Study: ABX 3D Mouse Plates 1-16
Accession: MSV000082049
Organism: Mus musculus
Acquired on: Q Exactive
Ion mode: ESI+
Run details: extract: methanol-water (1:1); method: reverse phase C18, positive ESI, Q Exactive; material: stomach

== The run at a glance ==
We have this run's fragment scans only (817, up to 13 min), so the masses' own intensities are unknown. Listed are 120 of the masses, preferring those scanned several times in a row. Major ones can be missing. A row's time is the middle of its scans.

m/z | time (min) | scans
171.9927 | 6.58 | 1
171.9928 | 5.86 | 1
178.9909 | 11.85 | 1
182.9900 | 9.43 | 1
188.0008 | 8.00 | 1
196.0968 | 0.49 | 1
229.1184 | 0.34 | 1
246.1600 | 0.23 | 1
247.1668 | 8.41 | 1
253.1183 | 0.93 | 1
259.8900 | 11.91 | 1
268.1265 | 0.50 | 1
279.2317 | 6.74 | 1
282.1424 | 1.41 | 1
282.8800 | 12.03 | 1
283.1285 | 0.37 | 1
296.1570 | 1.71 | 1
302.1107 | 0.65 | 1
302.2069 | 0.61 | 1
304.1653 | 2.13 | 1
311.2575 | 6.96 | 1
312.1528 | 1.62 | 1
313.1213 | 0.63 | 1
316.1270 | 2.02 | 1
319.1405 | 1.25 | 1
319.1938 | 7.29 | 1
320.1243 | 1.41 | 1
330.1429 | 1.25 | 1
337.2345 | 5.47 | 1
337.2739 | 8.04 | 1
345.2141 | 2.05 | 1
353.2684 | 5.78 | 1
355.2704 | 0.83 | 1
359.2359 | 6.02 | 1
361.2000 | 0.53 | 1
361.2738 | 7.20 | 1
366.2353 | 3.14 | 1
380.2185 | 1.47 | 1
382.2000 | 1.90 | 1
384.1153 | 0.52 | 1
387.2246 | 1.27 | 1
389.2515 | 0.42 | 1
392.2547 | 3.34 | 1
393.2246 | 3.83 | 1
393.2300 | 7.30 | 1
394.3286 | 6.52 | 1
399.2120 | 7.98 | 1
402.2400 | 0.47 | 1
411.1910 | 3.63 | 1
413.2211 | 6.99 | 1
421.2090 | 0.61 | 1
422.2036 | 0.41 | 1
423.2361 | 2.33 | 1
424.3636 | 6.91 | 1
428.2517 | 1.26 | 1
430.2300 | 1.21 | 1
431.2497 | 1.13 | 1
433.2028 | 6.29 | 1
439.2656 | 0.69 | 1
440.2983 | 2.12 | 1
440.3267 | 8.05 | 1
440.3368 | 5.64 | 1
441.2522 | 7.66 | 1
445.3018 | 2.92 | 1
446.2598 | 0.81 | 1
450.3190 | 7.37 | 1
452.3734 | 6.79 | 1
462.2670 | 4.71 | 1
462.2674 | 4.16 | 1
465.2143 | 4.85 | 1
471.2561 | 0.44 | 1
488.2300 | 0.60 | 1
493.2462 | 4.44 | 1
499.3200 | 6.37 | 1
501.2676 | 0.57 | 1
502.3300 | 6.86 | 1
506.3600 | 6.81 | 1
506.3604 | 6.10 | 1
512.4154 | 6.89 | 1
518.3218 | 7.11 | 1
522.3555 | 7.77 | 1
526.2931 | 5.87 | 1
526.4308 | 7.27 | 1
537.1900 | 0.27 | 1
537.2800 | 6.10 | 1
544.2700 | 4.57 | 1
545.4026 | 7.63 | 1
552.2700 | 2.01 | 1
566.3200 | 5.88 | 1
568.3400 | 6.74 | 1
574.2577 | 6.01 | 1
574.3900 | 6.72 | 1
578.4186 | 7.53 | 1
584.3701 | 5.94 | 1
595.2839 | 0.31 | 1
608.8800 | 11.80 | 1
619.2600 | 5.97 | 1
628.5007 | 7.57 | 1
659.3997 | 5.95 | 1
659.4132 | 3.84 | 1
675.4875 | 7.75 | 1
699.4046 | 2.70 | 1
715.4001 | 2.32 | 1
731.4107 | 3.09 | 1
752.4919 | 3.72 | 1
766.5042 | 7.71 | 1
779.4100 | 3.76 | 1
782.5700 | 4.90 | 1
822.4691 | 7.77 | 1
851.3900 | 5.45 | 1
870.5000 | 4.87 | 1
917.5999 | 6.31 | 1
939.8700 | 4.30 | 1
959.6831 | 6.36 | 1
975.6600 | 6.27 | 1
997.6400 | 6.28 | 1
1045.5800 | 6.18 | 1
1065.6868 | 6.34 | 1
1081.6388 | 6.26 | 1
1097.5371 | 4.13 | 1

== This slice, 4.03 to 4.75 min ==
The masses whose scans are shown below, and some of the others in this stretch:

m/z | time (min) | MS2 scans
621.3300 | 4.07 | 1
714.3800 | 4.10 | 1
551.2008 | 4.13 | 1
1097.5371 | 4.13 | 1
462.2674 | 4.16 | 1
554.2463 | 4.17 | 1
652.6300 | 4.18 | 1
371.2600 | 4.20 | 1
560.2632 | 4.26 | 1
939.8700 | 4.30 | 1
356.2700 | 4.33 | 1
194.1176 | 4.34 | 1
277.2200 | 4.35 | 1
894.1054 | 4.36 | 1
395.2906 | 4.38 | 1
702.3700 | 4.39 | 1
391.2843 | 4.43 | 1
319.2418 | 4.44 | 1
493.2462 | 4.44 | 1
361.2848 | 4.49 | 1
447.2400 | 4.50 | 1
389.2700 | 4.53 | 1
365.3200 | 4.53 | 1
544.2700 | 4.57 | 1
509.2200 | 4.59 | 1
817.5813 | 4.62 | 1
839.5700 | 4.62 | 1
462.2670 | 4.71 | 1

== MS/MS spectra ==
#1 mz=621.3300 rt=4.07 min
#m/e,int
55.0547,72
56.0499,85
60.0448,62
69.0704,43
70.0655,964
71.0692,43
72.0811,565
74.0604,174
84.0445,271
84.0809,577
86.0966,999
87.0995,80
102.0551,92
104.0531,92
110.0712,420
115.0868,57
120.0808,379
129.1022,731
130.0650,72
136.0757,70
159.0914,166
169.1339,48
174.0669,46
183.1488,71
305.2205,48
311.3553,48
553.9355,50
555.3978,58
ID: Low-mass fragments fit 159.0914 C10H11N2+, 136.0757 C8H10NO+, 130.0650 C9H8N+, 129.1022 C6H13N2O+, 120.0808 C8H10N+, 115.0868 C5H11N2O+, 110.0712 C5H8N3+, 102.0551 C4H8NO2+, 86.0966 C5H12N+, 84.0809 C5H10N+, 84.0445 C4H6NO+, 74.0604 C3H8NO+, 72.0811 C4H10N+, 70.0655 C4H8N+, 60.0448 C2H6NO+, 56.0499 C3H6N+, 55.0547 C4H7+.

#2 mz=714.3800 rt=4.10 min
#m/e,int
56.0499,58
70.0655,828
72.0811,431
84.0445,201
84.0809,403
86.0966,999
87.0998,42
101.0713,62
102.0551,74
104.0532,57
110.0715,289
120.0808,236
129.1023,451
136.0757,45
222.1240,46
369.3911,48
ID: Low-mass fragments fit 129.1023 C6H13N2O+, 120.0808 C8H10N+, 110.0715 C5H8N3+, 102.0551 C4H8NO2+, 101.0713 C4H9N2O+, 86.0966 C5H12N+, 84.0809 C5H10N+, 84.0445 C4H6NO+, 72.0811 C4H10N+, 70.0655 C4H8N+, 56.0499 C3H6N+.

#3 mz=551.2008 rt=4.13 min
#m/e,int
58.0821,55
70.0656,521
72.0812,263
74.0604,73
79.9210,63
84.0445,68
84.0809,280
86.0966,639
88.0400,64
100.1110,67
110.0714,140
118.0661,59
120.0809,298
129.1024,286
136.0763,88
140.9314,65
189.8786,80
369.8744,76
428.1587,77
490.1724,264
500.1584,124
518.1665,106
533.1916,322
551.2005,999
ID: Precursor loses H2O to 533.1916. Low-mass fragments fit 136.0763 C8H10NO+, 129.1024 C6H13N2O+, 120.0809 C8H10N+, 110.0714 C5H8N3+, 88.0400 C3H6NO2+, 86.0966 C5H12N+, 84.0809 C5H10N+, 84.0445 C4H6NO+, 74.0604 C3H8NO+, 72.0812 C4H10N+, 70.0656 C4H8N+. Tentative formulas, best first: C21H35N4O11S+, score 0.10.

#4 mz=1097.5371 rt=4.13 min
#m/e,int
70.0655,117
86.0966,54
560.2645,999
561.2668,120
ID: Low-mass fragments fit 86.0966 C5H12N+, 70.0655 C4H8N+.

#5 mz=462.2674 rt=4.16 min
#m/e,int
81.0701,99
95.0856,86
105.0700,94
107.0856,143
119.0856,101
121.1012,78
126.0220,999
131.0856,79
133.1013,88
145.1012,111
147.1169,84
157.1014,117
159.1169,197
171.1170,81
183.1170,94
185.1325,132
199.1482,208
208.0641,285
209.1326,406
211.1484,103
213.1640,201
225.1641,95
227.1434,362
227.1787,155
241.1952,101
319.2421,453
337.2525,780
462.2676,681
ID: Ion formula probably C26H40NO4S+.
Assigned peaks: 462.2676 = precursor | 337.2525 = C24H33O+ | 319.2421 = C24H31+ | 241.1952 = C18H25+ | 227.1787 = C17H23+ | 227.1434 = C16H19O+ | 225.1641 = C17H21+ | 213.1640 = C16H21+ | 211.1484 = C16H19+ | 209.1326 = C16H17+ | 208.0641 = C7H14NO4S+ | 199.1482 = C15H19+ | 185.1325 = C14H17+ | 183.1170 = C14H15+ | 171.1170 = C13H15+ | 159.1169 = C12H15+ | 157.1014 = C12H13+ | 147.1169 = C11H15+ | 145.1012 = C11H13+ | 133.1013 = C10H13+ | 131.0856 = C10H11+ | 126.0220 = C2H8NO3S+ | 121.1012 = C9H13+ | 119.0856 = C9H11+ | 107.0856 = C8H11+ | 105.0700 = C8H9+ | 95.0856 = C7H11+ | 81.0701 = C6H9+

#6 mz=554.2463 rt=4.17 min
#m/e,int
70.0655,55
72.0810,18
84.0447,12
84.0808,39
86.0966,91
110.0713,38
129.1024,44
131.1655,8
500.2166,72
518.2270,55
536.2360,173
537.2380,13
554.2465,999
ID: Precursor loses H2O to 536.2360, 2 H2O to 518.2270, 3 H2O to 500.2166. Low-mass fragments fit 129.1024 C6H13N2O+, 110.0713 C5H8N3+, 86.0966 C5H12N+, 84.0808 C5H10N+, 84.0447 C4H6NO+, 72.0810 C4H10N+, 70.0655 C4H8N+. Tentative formulas, best first: C27H37N3NaO8+, score 0.28.

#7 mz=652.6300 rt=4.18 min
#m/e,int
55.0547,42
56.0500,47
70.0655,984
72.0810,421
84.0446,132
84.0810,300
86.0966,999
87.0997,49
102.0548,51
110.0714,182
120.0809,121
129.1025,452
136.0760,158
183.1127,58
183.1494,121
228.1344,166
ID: Low-mass fragments fit 136.0760 C8H10NO+, 129.1025 C6H13N2O+, 120.0809 C8H10N+, 110.0714 C5H8N3+, 102.0548 C4H8NO2+, 86.0966 C5H12N+, 84.0810 C5H10N+, 84.0446 C4H6NO+, 72.0810 C4H10N+, 70.0655 C4H8N+.

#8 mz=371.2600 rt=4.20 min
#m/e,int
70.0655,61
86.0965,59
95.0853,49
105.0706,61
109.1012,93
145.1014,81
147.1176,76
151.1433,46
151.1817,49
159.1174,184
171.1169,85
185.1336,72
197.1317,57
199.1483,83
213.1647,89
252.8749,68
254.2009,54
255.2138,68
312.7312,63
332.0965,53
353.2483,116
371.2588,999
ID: Low-mass fragments fit 171.1169 C13H15+, 159.1174 C12H15+, 147.1176 C11H15+, 145.1014 C11H13+, 109.1012 C8H13+, 105.0706 C8H9+, 95.0853 C7H11+, 86.0965 C5H12N+, 70.0655 C4H8N+.

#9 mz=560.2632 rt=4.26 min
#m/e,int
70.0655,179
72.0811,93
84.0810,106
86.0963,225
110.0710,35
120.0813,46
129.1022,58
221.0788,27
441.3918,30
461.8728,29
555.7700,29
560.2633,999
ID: Low-mass fragments fit 129.1022 C6H13N2O+, 120.0813 C8H10N+, 110.0710 C5H8N3+, 86.0963 C5H12N+, 84.0810 C5H10N+, 72.0811 C4H10N+, 70.0655 C4H8N+.

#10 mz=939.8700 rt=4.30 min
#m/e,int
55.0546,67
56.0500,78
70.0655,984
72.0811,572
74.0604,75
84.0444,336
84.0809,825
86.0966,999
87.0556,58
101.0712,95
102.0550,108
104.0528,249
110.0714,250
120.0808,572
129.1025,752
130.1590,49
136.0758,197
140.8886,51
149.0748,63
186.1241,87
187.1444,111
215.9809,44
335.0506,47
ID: Low-mass fragments fit 136.0758 C8H10NO+, 129.1025 C6H13N2O+, 120.0808 C8H10N+, 110.0714 C5H8N3+, 102.0550 C4H8NO2+, 101.0712 C4H9N2O+, 87.0556 C3H7N2O+, 86.0966 C5H12N+, 84.0809 C5H10N+, 84.0444 C4H6NO+, 74.0604 C3H8NO+, 72.0811 C4H10N+, 70.0655 C4H8N+, 56.0500 C3H6N+, 55.0546 C4H7+.

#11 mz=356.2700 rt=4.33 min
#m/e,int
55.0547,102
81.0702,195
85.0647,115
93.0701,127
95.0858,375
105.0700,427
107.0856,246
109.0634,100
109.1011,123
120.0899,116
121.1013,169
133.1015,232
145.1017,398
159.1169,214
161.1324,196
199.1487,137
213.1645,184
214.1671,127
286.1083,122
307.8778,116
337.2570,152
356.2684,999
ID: Low-mass fragments fit 161.1324 C12H17+, 159.1169 C12H15+, 145.1017 C11H13+, 133.1015 C10H13+, 121.1013 C9H13+, 109.1011 C8H13+, 107.0856 C8H11+, 105.0700 C8H9+, 95.0858 C7H11+, 93.0701 C7H9+, 85.0647 C5H9O+, 81.0702 C6H9+, 55.0547 C4H7+. Tentative formulas, best first: C22H34N3O+, score 0.24.

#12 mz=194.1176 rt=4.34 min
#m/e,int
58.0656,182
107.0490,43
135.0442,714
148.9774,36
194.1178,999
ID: Tentatively (4-carboxyphenyl)methyl-trimethylazanium, C[N+](C)(C)Cc1ccc(C(=O)O)cc1 (C11H16NO2, [M]+).
Ranked candidates for C11H16NO2 [M]+: (4-carboxyphenyl)methyl-trimethylazanium, C[N+](C)(C)Cc1ccc(C(=O)O)cc1 57% | (3-carboxyphenyl)methyl-trimethylazanium, C[N+](C)(C)Cc1cccc(C(=O)O)c1 6% | something else 37%
Assigned peaks: 194.1178 = precursor | 135.0442 = C8H7O2+ | 107.0490 = C7H7O+ | 58.0656 = C3H8N+

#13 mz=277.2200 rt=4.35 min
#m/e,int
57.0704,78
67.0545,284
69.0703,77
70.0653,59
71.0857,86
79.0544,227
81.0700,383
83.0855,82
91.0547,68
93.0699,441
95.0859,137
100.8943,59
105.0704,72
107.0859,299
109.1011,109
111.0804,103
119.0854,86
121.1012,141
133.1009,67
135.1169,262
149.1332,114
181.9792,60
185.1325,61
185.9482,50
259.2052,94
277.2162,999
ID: Low-mass fragments fit 71.0857 C5H11+, 70.0653 C4H8N+, 69.0703 C5H9+, 67.0545 C5H7+, 57.0704 C4H9+.

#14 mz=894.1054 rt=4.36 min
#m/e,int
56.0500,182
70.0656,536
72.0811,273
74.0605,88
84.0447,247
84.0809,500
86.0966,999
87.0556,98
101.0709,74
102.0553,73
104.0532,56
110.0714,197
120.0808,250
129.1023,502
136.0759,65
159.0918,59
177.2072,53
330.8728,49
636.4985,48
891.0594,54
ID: Low-mass fragments fit 159.0918 C10H11N2+, 136.0759 C8H10NO+, 129.1023 C6H13N2O+, 120.0808 C8H10N+, 110.0714 C5H8N3+, 102.0553 C4H8NO2+, 101.0709 C4H9N2O+, 87.0556 C3H7N2O+, 86.0966 C5H12N+, 84.0809 C5H10N+, 84.0447 C4H6NO+, 74.0605 C3H8NO+, 72.0811 C4H10N+, 70.0656 C4H8N+, 56.0500 C3H6N+.

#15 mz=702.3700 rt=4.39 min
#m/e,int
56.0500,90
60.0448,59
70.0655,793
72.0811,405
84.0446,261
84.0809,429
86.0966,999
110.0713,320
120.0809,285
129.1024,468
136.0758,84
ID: Low-mass fragments fit 136.0758 C8H10NO+, 129.1024 C6H13N2O+, 120.0809 C8H10N+, 110.0713 C5H8N3+, 86.0966 C5H12N+, 84.0809 C5H10N+, 84.0446 C4H6NO+, 72.0811 C4H10N+, 70.0655 C4H8N+, 60.0448 C2H6NO+, 56.0500 C3H6N+.

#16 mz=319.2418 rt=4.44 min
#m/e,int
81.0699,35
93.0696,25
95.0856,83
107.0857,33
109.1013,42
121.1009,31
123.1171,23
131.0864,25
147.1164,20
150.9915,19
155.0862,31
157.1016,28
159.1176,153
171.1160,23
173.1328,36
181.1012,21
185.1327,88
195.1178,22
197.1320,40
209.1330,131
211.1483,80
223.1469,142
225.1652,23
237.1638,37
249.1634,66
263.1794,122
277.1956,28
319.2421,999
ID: Ion formula probably C24H31+.
Assigned peaks: 319.2421 = precursor | 277.1956 = C21H25+ | 263.1794 = C20H23+ | 249.1634 = C19H21+ | 237.1638 = C18H21+ | 211.1483 = C16H19+ | 209.1330 = C16H17+ | 197.1320 = C15H17+ | 195.1178 = C15H15+ | 185.1327 = C14H17+ | 181.1012 = C14H13+ | 173.1328 = C13H17+ | 171.1160 = C13H15+ | 159.1176 = C12H15+ | 157.1016 = C12H13+ | 155.0862 = C12H11+ | 147.1164 = C11H15+ | 131.0864 = C10H11+ | 123.1171 = C9H15+ | 121.1009 = C9H13+ | 109.1013 = C8H13+ | 107.0857 = C8H11+ | 95.0856 = C7H11+ | 93.0696 = C7H9+ | 81.0699 = C6H9+

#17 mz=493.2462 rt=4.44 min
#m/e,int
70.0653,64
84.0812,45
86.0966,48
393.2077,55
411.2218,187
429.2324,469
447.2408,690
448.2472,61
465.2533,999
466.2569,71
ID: Precursor loses CO to 465.2533, CH2O2 to 447.2408. Low-mass fragments fit 70.0653 C4H8N+. Tentative formulas, best first: C26H38ClN2O5+, score 0.22.

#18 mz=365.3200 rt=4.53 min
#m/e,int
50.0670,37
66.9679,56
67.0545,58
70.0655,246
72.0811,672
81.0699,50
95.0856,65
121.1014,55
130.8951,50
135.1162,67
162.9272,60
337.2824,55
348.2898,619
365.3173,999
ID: Low-mass fragments fit 121.1014 C9H13+, 95.0856 C7H11+, 81.0699 C6H9+, 72.0811 C4H10N+, 70.0655 C4H8N+, 67.0545 C5H7+.

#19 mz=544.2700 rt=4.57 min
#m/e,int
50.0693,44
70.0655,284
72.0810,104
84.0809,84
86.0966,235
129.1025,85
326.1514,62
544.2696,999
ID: Ion formula probably C28H43NNaO6S+. This ion alone may not settle the call.
Assigned peaks: 544.2696 = precursor | 86.0966 = C5H12N+ | 84.0809 = C5H10N+ | 72.0810 = C4H10N+ | 70.0655 = C4H8N+

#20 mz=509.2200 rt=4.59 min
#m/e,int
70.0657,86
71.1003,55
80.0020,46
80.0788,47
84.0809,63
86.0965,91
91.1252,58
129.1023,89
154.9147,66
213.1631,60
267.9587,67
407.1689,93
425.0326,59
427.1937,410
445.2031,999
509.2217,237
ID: Precursor loses CH2O2 + H2O to 445.2031. Low-mass fragments fit 129.1023 C6H13N2O+, 86.0965 C5H12N+, 84.0809 C5H10N+, 70.0657 C4H8N+.

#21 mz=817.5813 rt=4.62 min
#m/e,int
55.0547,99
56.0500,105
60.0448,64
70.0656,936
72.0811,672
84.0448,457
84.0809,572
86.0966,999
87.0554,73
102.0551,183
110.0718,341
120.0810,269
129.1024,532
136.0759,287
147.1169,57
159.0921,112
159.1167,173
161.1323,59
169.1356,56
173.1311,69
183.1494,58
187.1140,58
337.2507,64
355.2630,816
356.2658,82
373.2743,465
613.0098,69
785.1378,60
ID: Low-mass fragments fit 161.1323 C12H17+, 159.1167 C12H15+, 159.0921 C10H11N2+, 147.1169 C11H15+, 136.0759 C8H10NO+, 129.1024 C6H13N2O+, 120.0810 C8H10N+, 102.0551 C4H8NO2+, 87.0554 C3H7N2O+, 86.0966 C5H12N+, 84.0809 C5H10N+, 84.0448 C4H6NO+, 72.0811 C4H10N+, 70.0656 C4H8N+, 60.0448 C2H6NO+, 56.0500 C3H6N+, 55.0547 C4H7+.

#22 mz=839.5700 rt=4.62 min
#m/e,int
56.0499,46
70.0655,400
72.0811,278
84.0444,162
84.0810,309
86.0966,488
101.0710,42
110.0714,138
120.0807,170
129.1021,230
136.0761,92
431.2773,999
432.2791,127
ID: Low-mass fragments fit 136.0761 C8H10NO+, 120.0807 C8H10N+, 110.0714 C5H8N3+, 86.0966 C5H12N+, 84.0810 C5H10N+, 84.0444 C4H6NO+, 72.0811 C4H10N+, 70.0655 C4H8N+.

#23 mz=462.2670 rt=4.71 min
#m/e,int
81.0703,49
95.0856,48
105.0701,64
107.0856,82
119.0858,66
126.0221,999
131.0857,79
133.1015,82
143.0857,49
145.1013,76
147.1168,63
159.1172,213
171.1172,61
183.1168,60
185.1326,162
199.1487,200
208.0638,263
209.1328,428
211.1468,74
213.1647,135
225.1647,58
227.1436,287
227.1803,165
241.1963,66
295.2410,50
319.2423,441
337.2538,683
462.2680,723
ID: Ion formula probably C26H40NO4S+.
Assigned peaks: 462.2680 = precursor | 337.2538 = C24H33O+ | 319.2423 = C24H31+ | 241.1963 = C18H25+ | 227.1803 = C17H23+ | 227.1436 = C16H19O+ | 225.1647 = C17H21+ | 213.1647 = C16H21+ | 209.1328 = C16H17+ | 208.0638 = C7H14NO4S+ | 199.1487 = C15H19+ | 185.1326 = C14H17+ | 183.1168 = C14H15+ | 171.1172 = C13H15+ | 159.1172 = C12H15+ | 147.1168 = C11H15+ | 145.1013 = C11H13+ | 143.0857 = C11H11+ | 133.1015 = C10H13+ | 131.0857 = C10H11+ | 126.0221 = C2H8NO3S+ | 119.0858 = C9H11+ | 107.0856 = C8H11+ | 105.0701 = C8H9+ | 95.0856 = C7H11+ | 81.0703 = C6H9+

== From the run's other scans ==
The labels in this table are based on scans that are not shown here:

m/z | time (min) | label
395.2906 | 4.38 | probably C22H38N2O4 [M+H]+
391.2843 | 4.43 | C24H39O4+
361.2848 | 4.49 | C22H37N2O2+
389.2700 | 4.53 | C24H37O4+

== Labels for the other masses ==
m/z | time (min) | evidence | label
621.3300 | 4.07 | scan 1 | unknown
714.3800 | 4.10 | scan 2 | unknown
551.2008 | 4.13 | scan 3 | unknown
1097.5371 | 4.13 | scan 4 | unknown
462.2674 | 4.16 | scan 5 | tentatively C26H40NO4S+
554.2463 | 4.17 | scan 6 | unknown
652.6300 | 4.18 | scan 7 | unknown
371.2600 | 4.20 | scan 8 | unknown
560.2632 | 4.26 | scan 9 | unknown
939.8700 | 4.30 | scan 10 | unknown
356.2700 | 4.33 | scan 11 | unknown
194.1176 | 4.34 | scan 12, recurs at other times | tentatively (4-carboxyphenyl)methyl-trimethylazanium, C11H16NO2 [M]+, usually a lab contaminant (perhaps background, or a peak's tail)
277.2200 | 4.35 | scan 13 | unknown
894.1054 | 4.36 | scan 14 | unknown
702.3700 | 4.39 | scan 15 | unknown
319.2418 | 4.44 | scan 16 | tentatively C24H31+
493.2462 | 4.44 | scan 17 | unknown
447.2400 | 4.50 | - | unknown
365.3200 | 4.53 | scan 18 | unknown
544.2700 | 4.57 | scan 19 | tentatively C28H43NNaO6S+
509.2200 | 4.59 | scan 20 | unknown
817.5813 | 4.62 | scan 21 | unknown
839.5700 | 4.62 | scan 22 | unknown
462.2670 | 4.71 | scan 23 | tentatively C26H40NO4S+